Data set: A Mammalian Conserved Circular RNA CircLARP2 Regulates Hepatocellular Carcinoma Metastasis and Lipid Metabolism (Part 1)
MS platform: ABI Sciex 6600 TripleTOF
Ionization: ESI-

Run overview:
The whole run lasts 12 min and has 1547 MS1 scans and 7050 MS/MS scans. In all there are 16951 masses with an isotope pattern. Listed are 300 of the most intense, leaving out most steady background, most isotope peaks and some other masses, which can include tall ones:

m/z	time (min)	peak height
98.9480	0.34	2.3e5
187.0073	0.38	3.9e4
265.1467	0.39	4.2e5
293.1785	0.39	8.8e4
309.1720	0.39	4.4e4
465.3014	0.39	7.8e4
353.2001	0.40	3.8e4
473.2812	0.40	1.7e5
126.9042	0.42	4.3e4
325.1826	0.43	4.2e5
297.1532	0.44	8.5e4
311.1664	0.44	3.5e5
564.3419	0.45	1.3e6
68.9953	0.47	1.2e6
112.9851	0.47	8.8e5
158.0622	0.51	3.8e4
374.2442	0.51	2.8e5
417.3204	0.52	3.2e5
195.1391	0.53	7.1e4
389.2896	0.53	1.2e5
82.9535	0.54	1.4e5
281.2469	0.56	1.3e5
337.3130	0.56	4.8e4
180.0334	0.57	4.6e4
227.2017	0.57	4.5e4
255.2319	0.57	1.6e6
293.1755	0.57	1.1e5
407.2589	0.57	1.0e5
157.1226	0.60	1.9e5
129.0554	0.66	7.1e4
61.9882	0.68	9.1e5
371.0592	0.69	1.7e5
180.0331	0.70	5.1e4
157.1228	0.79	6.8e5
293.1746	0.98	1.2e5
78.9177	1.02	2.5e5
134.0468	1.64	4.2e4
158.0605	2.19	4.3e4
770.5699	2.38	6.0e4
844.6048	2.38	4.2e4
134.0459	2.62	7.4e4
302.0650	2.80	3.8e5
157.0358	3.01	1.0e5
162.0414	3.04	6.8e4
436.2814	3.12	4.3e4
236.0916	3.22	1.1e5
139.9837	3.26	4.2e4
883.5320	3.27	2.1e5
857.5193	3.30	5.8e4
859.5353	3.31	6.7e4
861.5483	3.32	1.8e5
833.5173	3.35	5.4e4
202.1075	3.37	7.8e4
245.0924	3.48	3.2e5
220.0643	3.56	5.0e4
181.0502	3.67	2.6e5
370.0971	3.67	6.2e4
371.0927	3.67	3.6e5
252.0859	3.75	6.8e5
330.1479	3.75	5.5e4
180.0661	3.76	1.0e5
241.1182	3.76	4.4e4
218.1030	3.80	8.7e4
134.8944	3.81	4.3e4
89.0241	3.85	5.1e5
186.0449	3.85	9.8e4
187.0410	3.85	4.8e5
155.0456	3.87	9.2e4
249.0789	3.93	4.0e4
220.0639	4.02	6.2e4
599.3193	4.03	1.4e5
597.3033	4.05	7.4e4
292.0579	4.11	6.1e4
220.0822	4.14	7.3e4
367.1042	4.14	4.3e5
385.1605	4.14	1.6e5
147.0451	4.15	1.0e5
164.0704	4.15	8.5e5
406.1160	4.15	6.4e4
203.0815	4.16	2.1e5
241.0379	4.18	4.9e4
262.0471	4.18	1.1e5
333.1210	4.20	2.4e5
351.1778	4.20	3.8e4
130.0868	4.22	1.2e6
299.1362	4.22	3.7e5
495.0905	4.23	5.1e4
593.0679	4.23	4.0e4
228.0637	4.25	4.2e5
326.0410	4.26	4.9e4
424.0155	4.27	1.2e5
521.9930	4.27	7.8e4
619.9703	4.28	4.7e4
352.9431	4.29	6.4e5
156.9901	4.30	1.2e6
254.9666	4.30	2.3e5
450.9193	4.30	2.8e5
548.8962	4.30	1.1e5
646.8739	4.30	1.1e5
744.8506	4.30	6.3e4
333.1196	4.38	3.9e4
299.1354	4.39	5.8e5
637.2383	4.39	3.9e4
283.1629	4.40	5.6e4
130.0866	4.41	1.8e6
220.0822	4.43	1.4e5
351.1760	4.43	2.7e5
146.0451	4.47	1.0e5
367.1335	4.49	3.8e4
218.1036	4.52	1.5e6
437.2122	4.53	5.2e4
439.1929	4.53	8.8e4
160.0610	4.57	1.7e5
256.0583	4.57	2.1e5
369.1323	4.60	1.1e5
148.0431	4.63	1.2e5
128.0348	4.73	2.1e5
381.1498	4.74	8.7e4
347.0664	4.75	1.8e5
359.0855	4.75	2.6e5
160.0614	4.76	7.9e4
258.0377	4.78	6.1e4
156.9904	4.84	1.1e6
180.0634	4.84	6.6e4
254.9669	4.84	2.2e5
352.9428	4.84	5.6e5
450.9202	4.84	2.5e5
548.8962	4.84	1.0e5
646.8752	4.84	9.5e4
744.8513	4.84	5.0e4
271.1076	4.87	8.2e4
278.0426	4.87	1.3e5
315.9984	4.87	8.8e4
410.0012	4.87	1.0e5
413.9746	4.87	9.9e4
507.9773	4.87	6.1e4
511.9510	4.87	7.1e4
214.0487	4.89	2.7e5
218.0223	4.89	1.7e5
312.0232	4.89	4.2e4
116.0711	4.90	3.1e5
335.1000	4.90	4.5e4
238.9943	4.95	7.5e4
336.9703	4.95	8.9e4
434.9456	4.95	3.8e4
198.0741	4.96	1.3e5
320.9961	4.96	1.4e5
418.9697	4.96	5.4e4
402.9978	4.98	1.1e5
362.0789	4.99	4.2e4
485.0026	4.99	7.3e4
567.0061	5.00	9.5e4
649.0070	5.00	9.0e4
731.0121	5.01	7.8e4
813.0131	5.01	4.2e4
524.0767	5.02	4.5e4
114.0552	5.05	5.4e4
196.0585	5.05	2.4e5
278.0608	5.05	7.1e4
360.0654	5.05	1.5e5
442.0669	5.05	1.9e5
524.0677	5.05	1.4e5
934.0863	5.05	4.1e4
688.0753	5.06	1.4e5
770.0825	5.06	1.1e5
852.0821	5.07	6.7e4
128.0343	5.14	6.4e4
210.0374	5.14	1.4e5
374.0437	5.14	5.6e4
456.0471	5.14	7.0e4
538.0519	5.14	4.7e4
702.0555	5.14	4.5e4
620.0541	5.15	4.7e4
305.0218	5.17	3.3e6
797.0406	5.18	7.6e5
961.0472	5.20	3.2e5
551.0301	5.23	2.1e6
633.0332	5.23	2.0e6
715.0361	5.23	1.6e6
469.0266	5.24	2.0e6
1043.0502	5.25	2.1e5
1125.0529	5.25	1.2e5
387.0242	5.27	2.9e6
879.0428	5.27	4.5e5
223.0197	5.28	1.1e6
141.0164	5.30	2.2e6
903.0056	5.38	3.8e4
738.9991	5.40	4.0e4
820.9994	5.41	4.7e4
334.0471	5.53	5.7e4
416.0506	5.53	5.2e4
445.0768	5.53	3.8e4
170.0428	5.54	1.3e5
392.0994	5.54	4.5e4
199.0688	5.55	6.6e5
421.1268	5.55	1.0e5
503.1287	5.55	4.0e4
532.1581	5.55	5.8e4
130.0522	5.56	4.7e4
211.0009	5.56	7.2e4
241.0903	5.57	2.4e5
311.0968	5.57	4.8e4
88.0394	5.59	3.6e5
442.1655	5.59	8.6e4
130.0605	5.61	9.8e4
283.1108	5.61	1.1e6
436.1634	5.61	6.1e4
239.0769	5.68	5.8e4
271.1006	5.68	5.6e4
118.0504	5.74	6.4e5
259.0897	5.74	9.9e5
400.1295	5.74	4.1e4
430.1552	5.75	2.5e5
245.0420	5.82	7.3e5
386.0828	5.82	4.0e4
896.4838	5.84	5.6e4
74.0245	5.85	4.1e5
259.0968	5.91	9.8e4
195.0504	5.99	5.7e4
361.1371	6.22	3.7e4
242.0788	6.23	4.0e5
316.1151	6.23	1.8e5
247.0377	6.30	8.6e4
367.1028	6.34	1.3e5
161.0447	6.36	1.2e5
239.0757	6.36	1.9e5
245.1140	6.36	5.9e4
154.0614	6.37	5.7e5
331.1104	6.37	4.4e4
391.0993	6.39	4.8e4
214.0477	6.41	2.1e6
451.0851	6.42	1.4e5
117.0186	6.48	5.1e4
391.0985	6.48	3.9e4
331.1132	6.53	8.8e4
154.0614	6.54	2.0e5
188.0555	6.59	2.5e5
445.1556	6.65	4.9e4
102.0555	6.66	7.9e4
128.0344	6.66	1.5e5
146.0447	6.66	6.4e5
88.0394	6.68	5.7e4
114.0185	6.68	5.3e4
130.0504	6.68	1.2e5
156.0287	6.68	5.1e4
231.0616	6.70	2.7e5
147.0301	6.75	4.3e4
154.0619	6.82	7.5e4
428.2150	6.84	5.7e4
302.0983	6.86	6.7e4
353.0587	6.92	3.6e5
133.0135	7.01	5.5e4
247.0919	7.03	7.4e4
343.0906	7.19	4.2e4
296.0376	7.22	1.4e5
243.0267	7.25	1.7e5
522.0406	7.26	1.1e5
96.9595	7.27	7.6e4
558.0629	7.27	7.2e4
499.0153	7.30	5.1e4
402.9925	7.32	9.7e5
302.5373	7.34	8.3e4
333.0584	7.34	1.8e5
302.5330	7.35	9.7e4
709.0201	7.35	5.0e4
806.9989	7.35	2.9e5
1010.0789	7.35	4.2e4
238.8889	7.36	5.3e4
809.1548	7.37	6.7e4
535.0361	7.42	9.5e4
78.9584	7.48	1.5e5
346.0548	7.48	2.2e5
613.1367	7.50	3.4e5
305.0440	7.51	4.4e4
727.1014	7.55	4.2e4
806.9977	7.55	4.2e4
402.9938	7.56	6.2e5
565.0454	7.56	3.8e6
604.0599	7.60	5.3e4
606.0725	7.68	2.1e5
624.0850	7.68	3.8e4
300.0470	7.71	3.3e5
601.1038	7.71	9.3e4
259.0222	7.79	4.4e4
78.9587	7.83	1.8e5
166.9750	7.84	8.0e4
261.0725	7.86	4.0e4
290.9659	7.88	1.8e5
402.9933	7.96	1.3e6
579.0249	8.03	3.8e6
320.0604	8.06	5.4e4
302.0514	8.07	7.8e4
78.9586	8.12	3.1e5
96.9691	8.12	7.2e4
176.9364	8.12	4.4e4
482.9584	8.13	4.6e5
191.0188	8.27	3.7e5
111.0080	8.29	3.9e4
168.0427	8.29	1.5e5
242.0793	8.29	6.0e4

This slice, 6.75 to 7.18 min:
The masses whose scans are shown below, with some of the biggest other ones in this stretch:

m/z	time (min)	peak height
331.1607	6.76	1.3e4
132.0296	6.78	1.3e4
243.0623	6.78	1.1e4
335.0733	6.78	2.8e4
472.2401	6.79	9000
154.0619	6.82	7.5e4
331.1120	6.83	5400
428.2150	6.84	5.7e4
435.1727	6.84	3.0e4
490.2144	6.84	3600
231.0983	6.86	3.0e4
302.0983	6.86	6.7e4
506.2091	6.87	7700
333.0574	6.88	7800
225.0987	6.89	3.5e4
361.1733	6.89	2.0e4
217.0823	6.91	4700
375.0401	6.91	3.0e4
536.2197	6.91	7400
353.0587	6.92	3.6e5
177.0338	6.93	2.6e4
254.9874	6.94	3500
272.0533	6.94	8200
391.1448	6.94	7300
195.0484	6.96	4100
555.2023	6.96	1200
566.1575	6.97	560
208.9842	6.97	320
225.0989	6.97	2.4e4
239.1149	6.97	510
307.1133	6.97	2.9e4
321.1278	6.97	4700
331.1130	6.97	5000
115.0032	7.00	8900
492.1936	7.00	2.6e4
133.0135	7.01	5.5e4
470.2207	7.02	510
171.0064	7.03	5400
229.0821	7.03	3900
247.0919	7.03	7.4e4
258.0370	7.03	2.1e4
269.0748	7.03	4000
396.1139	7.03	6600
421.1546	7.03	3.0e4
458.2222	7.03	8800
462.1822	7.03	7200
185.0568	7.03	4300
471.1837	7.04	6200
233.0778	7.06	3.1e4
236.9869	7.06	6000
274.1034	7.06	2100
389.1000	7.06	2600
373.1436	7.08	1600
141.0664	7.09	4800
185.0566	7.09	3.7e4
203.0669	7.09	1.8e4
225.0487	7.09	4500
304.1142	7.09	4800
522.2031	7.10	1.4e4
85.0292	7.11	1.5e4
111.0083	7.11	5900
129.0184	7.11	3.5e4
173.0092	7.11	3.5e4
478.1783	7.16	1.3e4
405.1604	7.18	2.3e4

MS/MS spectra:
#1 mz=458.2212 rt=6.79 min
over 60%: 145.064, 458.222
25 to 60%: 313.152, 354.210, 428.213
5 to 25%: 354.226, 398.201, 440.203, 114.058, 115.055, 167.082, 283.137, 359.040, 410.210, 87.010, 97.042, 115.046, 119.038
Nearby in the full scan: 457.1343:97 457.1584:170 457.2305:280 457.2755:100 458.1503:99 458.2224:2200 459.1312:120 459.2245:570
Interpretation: Neutral losses: CH2O to 428.213, C2H4O2 to 398.201. Fragments with one fitting formula: 97.042 C4H5N2O-, 87.010 C3H3O3-. Formula: undetermined. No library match.

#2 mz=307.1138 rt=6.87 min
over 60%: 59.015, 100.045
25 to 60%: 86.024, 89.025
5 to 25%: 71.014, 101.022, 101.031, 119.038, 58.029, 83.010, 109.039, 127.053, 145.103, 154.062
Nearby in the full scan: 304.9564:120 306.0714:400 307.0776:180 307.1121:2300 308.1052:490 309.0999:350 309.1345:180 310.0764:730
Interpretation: The ion is C11H19N2O8-. A better scan would help confirm this. Some main peaks are unassigned, so the spectrum may be mixed.

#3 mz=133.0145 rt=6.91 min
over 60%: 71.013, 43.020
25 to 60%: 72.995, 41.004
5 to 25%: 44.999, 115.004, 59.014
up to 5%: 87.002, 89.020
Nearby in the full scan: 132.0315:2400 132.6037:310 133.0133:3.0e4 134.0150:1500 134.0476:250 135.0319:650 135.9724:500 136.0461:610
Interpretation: The ion is C4H5O5-. A better scan would help confirm this.
Peak assignments: m/z 115.004 C4H3O4-; m/z 71.013 C3H3O2-; m/z 59.014 C2H3O2-; m/z 44.999 CHO2-; m/z 43.020 C2H3O-; m/z 41.004 C2HO-

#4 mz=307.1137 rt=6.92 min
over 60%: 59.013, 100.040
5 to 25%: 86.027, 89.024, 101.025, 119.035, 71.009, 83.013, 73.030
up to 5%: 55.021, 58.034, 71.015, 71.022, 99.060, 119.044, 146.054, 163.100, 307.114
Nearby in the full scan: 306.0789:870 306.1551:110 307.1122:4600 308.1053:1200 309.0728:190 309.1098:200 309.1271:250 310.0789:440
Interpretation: Likely formula C11H20N2O8 ([M-H]-, ion C11H19N2O8-).
Peak assignments: m/z 307.114 C11H19N2O8- precursor; m/z 119.035 C4H7O4-; m/z 101.025 C4H5O3-; m/z 100.040 C4H6NO2-; m/z 89.024 C3H5O3-; m/z 83.013 C4H3O2-; m/z 73.030 C3H5O2-; m/z 59.013 C2H3O2-
Candidates for C11H20N2O8 [M-H]-, with the chance of each: 25% Tn Antigen, CC(=O)NC1C(OCC(N)C(=O)O)OC(CO)C(O)C1O; 75% not listed

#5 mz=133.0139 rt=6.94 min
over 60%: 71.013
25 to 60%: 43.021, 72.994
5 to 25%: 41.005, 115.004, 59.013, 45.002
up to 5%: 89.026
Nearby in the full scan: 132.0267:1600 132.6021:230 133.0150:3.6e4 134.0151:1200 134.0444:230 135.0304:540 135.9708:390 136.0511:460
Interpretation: The ion is C4H5O5-. A better scan would help confirm this.
Peak assignments: m/z 115.004 C4H3O4-; m/z 72.994 C2HO3-; m/z 71.013 C3H3O2-; m/z 59.013 C2H3O2-; m/z 41.005 C2HO-

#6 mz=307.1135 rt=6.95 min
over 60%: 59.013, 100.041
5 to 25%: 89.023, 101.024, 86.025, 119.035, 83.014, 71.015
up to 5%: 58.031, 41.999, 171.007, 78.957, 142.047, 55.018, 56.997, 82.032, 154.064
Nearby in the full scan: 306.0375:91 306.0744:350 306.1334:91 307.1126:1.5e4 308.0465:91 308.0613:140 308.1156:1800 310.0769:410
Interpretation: Likely formula C11H20N2O8 ([M-H]-, ion C11H19N2O8-). Likely class: Organooxygen compounds.
Peak assignments: m/z 119.035 C4H7O4-; m/z 101.024 C4H5O3-; m/z 100.041 C4H6NO2-; m/z 89.023 C3H5O3-; m/z 86.025 C3H4NO2-; m/z 83.014 C4H3O2-; m/z 71.015 C3H3O2-; m/z 59.013 C2H3O2-
Candidates for C11H20N2O8 [M-H]-, with the chance of each: 25% Tn Antigen, CC(=O)NC1C(OCC(N)C(=O)O)OC(CO)C(O)C1O; 75% not listed

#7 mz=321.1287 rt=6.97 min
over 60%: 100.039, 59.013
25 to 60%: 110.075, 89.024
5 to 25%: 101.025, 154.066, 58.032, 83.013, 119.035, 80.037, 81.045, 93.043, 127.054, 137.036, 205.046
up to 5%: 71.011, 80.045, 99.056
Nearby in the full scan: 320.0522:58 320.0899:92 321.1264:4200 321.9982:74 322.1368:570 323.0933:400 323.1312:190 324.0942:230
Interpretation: Fragments with one fitting formula: 89.024 C3H5O3-, 59.013 C2H3O2-. Often a marker: 89.024 (lactate); isomers are possible. Ranked ion formulas (unconfirmed): C12H21N2O8-, score 0.18. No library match.

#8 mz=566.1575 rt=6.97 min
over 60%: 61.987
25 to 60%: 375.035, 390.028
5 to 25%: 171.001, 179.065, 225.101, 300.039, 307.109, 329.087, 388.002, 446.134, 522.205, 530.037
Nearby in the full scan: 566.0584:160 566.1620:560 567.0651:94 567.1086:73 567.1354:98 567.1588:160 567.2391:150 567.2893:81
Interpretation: Formula: undetermined. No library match.

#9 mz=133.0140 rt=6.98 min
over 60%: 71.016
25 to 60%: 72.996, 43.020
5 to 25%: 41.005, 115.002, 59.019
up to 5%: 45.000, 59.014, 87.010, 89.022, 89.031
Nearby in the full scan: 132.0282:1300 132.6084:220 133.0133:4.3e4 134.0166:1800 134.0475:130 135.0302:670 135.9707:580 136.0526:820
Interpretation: The ion is C4H5O5-. A better scan would help confirm this. Some main peaks are unassigned, so the spectrum may be mixed.

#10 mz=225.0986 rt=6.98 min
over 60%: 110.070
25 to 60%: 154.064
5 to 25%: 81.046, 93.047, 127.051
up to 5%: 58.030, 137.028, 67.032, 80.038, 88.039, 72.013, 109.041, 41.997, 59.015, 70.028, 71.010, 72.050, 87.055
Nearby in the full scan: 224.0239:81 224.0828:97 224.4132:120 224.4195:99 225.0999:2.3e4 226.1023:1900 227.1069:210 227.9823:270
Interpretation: Putatively Carnosine (C9H14N4O3, [M-H]-): NCCC(=O)NC(Cc1c[nH]cn1)C(=O)O.
Peak assignments: m/z 127.051 C5H7N2O2-; m/z 81.046 C4H5N2- from *Cc1c[nH]cn1; m/z 58.030 C2H4NO-

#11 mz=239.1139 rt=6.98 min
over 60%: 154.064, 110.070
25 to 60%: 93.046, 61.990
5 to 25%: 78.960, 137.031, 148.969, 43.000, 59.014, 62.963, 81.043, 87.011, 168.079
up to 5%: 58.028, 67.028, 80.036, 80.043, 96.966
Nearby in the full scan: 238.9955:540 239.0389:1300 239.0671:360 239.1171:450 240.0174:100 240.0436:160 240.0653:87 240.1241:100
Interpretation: The ion is C10H15N4O3-.

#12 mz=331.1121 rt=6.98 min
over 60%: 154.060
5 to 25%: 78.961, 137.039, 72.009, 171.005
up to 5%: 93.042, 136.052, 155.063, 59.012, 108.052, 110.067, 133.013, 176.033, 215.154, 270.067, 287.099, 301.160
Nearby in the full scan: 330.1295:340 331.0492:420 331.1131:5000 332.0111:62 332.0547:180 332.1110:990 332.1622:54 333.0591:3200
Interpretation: Fragments with one fitting formula: 72.009 C2H2NO2-. Formula: undetermined. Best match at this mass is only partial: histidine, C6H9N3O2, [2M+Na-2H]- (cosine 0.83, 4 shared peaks).

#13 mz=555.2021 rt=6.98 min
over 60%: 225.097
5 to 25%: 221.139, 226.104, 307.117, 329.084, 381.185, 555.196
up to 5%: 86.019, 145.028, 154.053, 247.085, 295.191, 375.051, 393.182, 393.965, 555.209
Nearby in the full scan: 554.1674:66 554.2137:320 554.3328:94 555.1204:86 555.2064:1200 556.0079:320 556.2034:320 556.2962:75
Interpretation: Ranked ion formulas (unconfirmed): C21H35N2O15-, score 0.14. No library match.

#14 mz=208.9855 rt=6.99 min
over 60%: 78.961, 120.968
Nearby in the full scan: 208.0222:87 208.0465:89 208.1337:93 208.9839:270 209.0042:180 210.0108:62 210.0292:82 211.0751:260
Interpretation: Ion formula probably C5H6O7P-. Another ion of the same compound would help confirm this. Some main peaks are unassigned, so the spectrum may be mixed. The spectrum may be mixed.

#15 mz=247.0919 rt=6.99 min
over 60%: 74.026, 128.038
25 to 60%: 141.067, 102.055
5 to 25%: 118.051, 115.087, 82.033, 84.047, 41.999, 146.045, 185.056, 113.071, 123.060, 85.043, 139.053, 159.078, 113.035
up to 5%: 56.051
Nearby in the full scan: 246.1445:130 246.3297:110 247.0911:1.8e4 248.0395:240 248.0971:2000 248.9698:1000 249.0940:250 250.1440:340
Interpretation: Likely formula C9H16N2O6 ([M-H]-, ion C9H15N2O6-).
Peak assignments: m/z 185.056 C7H9N2O4-; m/z 159.078 C6H11N2O3-; m/z 146.045 C5H8NO4-; m/z 141.067 C6H9N2O2-; m/z 118.051 C4H8NO3-; m/z 115.087 C5H11N2O-; m/z 113.071 C5H9N2O-; m/z 113.035 C4H5N2O2-; m/z 102.055 C4H8NO2-; m/z 56.051 C3H6N-; m/z 41.999 CNO-
Candidates for C9H16N2O6 [M-H]-, with the chance of each: 18% Thr-Glu, CC(O)C(N)C(=O)NC(CCC(=O)O)C(=O)O; 12% Glu-Thr, CC(O)C(NC(=O)C(N)CCC(=O)O)C(=O)O; 70% not listed

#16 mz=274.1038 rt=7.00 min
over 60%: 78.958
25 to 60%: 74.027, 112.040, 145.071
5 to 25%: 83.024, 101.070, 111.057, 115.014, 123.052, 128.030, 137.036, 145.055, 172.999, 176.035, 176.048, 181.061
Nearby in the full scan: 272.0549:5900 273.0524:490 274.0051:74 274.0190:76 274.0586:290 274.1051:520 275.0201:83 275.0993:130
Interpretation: Ion formula probably C10H16N3O6-. A better scan would help confirm this. The spectrum may be mixed.

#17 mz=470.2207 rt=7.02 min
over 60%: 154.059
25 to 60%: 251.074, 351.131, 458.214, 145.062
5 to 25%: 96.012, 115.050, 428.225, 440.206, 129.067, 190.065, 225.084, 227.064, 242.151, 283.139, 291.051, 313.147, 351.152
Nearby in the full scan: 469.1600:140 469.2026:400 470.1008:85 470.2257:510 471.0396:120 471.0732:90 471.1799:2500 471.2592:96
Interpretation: Fragments with one fitting formula: 115.050 C4H7N2O2-. Formula: undetermined. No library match.

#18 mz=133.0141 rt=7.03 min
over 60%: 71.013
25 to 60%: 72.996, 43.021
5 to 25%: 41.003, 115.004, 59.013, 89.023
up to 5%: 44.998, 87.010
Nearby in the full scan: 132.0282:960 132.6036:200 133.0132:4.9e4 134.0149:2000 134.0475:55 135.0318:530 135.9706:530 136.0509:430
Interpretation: Putatively Malic acid (C4H6O5, [M-H]-): O=C(O)CC(O)C(=O)O. Class: Organic acids and derivatives > Hydroxy acids and derivatives.
Peak assignments: m/z 115.004 C4H3O4-; m/z 71.013 C3H3O2-; m/z 59.013 C2H3O2- acetate or sugar cross-ring ion; m/z 44.998 CHO2-; m/z 41.003 C2HO-

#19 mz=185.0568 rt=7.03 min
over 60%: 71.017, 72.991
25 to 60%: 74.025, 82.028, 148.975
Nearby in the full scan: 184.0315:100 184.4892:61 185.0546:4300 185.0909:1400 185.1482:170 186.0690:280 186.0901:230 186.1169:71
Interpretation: The ion is C7H9N2O4-. A better scan would help confirm this. Some main peaks are unassigned, so the spectrum may be mixed.

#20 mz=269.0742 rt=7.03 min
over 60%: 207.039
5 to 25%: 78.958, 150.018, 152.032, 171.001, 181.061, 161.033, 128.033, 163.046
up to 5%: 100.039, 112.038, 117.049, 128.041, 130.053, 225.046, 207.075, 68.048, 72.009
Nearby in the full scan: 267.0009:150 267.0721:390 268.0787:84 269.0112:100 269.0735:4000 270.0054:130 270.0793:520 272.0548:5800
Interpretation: Comes out with scan 15, and the two masses fit one molecule, C9H16N2O6, as [M-H]- there and [M+Na-2H]- here. That would make the ion C9H14N2NaO6-.
Peak assignments: m/z 207.039 C7H8N2NaO4-; m/z 181.061 C8H9N2O3-; m/z 171.001 C3H4N2NaO5-; m/z 161.033 C6H6N2NaO2-; m/z 152.032 C5H7NNaO3-; m/z 128.033 C3H7NNaO3-

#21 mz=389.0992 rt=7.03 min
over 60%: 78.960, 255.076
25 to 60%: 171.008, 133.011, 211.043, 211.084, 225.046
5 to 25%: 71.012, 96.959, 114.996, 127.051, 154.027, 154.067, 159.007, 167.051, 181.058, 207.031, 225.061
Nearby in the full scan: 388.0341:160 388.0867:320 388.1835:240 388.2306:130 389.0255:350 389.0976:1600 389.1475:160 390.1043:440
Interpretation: Ion formula probably C11H22N2O11P-. Another ion of the same compound would help confirm this.
Peak assignments: m/z 255.076 C7H16N2O6P-; m/z 225.061 C7H13O8-; m/z 207.031 C10H7O5-; m/z 159.007 C2H8O6P-; m/z 154.067 C11H8N-; m/z 154.027 C3H9NO4P-; m/z 127.051 C5H7N2O2-; m/z 78.960 O3P-

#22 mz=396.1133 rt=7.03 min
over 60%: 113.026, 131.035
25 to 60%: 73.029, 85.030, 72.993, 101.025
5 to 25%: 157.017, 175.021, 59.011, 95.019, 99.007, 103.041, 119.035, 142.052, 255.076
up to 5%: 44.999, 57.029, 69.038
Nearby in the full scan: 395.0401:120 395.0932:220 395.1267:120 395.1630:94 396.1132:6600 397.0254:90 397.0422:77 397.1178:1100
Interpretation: Likely formula C14H23NO12 ([M-H]-, ion C14H22NO12-).
Peak assignments: m/z 142.052 C6H8NO3-; m/z 131.035 C5H7O4-; m/z 119.035 C4H7O4-; m/z 103.041 C4H7O3-; m/z 101.025 C4H5O3-; m/z 99.007 C4H3O3-; m/z 85.030 C4H5O2-; m/z 73.029 C3H5O2-; m/z 72.993 C2HO3-; m/z 44.999 CHO2-

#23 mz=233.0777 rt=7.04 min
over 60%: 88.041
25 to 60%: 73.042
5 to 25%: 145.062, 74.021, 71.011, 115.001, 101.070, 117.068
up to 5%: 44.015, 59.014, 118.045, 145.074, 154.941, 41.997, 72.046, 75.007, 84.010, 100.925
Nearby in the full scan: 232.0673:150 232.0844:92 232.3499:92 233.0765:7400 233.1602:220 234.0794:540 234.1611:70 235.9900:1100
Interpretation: Tentatively Thr-Asp, CC(O)C(N)C(=O)NC(CC(=O)O)C(=O)O or a related isomer (C8H14N2O6, [M-H]-). Likely class: Carboxylic acids and derivatives.
Peak assignments: m/z 145.062 C5H9N2O3-; m/z 117.068 C4H9N2O2-; m/z 88.041 C3H6NO2-; m/z 73.042 C2H5N2O-; m/z 59.014 C2H3O2-; m/z 44.015 CH2NO-

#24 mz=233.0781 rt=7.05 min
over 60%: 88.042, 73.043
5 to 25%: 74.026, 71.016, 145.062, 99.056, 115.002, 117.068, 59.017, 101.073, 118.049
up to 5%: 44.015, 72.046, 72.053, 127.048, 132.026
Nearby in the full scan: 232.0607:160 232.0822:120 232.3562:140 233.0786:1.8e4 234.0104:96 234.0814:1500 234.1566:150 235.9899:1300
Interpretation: Tentatively Thr-Asp, CC(O)C(N)C(=O)NC(CC(=O)O)C(=O)O or a related isomer (C8H14N2O6, [M-H]-). Likely class: Carboxylic acids and derivatives.
Peak assignments: m/z 145.062 C5H9N2O3-; m/z 117.068 C4H9N2O2-; m/z 115.002 C4H3O4-; m/z 101.073 C4H9N2O-; m/z 99.056 C4H7N2O-; m/z 88.042 C3H6NO2-; m/z 74.026 C2H4NO2-

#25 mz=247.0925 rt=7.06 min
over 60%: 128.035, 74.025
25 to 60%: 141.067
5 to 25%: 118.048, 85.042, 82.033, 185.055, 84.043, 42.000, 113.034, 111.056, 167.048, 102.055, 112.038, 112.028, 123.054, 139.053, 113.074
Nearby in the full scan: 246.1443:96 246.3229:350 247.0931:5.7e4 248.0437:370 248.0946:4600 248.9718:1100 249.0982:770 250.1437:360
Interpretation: The ion is C9H15N2O6-. Likely class: Carboxylic acids and derivatives.
Peak assignments: m/z 185.055 C7H9N2O4-; m/z 167.048 C7H7N2O3-; m/z 141.067 C6H9N2O2-; m/z 128.035 C5H6NO3-; m/z 111.056 C5H7N2O-; m/z 102.055 C4H8NO2-; m/z 85.042 C3H5N2O-; m/z 74.025 C2H4NO2-

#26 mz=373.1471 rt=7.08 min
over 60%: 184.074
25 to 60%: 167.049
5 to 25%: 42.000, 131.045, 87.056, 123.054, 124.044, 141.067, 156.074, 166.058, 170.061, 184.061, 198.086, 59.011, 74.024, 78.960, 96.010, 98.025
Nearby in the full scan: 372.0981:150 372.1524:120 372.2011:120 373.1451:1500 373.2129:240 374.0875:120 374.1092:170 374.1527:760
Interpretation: Fragments with one fitting formula: 98.025 C4H4NO2-, 96.010 C4H2NO2-, 87.056 C3H7N2O-, 74.024 C2H4NO2-. Formula: undetermined. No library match.

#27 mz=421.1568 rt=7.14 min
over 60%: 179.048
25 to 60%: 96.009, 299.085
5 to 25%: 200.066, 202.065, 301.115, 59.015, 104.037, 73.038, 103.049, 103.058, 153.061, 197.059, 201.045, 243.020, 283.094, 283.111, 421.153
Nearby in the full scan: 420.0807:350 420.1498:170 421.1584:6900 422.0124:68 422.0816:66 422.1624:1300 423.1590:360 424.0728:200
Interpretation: Ion formula probably C15H25N4O10-.
Peak assignments: m/z 421.153 C15H25N4O10- precursor; m/z 299.085 C7H15N4O9-; m/z 283.094 C12H15N2O6-; m/z 200.066 C7H10N3O4-; m/z 179.048 C8H7N2O3-; m/z 96.009 C4H2NO2-

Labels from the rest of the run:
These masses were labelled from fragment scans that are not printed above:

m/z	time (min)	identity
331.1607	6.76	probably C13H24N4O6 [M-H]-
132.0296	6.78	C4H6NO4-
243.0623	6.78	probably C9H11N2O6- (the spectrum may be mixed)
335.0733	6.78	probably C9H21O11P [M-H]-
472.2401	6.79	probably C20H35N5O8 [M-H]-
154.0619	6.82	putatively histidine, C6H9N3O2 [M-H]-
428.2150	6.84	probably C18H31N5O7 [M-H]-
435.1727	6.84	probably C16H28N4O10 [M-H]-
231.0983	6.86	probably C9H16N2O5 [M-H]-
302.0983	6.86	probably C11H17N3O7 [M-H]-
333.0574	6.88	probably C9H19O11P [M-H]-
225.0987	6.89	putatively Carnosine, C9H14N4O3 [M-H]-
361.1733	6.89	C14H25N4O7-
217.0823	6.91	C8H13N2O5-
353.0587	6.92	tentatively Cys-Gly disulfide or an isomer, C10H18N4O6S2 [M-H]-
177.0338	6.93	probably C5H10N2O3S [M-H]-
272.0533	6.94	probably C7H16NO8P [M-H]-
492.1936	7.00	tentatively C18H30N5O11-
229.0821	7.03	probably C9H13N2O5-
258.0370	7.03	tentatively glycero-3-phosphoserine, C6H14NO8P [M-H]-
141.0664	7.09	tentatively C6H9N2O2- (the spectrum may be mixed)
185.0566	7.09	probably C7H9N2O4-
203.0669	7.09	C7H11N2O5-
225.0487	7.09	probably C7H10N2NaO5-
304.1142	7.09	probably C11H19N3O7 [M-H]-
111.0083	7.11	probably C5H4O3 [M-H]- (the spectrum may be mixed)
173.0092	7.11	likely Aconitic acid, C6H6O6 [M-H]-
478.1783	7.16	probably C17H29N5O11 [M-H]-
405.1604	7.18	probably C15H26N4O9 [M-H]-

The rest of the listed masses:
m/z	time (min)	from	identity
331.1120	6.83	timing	probably [2M+Na-2H]- of the molecule that gives 154.0619 (putatively histidine)
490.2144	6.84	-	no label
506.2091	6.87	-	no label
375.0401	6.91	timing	probably [M+Na-2H]- of the molecule that gives 353.0587 (tentatively Cys-Gly disulfide or an isomer)
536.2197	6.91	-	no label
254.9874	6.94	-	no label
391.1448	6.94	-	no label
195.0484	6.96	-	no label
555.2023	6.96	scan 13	no label
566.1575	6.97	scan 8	no label
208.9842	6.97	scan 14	tentatively C5H6O7P- (the spectrum may be mixed)
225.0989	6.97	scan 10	putatively Carnosine, C9H14N4O3 [M-H]-
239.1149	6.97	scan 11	probably C10H15N4O3-
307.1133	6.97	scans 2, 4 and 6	probably C11H20N2O8 [M-H]-
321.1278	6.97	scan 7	no label
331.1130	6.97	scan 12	no label
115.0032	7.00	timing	probably [M-H-H2O]- of the molecule that gives 133.0135 (putatively Malic acid)
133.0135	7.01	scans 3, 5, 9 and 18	putatively Malic acid, C4H6O5 [M-H]-
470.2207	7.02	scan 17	no label
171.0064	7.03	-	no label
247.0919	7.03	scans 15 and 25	probably C9H16N2O6 [M-H]-
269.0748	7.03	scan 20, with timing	probably [M+Na-2H]- of the molecule that gives 247.0919 (C9H16N2O6)
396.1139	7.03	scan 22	probably C14H23NO12 [M-H]-
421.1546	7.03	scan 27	tentatively C15H25N4O10-
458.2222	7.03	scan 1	no label
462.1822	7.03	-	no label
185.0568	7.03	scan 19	probably C7H9N2O4- (the spectrum may be mixed)
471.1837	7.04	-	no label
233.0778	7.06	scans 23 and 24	tentatively Thr-Asp or an isomer, C8H14N2O6 [M-H]-
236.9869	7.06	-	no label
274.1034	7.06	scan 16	tentatively C10H16N3O6- (the spectrum may be mixed)
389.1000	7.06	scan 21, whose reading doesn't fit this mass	no label
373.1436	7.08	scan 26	no label
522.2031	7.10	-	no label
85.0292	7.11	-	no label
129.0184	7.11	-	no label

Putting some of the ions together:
- At 6.82 min, 2 masses probably come from one molecule, putatively histidine (C6H9N3O2): 154.0619 [M-H]- and 331.1120 [2M+Na-2H]-.
- At 6.92 min, 2 masses probably come from one molecule, tentatively Cys-Gly disulfide or an isomer (C10H18N4O6S2): 353.0587 [M-H]- and 375.0401 [M+Na-2H]-.
- At 7.01 min, 2 masses probably come from one molecule, putatively Malic acid (C4H6O5): 133.0135 [M-H]- and 115.0032 [M-H-H2O]-.
- At 7.03 min, 2 masses probably come from one molecule, C9H16N2O6: 247.0919 [M-H]- and 269.0748 [M+Na-2H]-.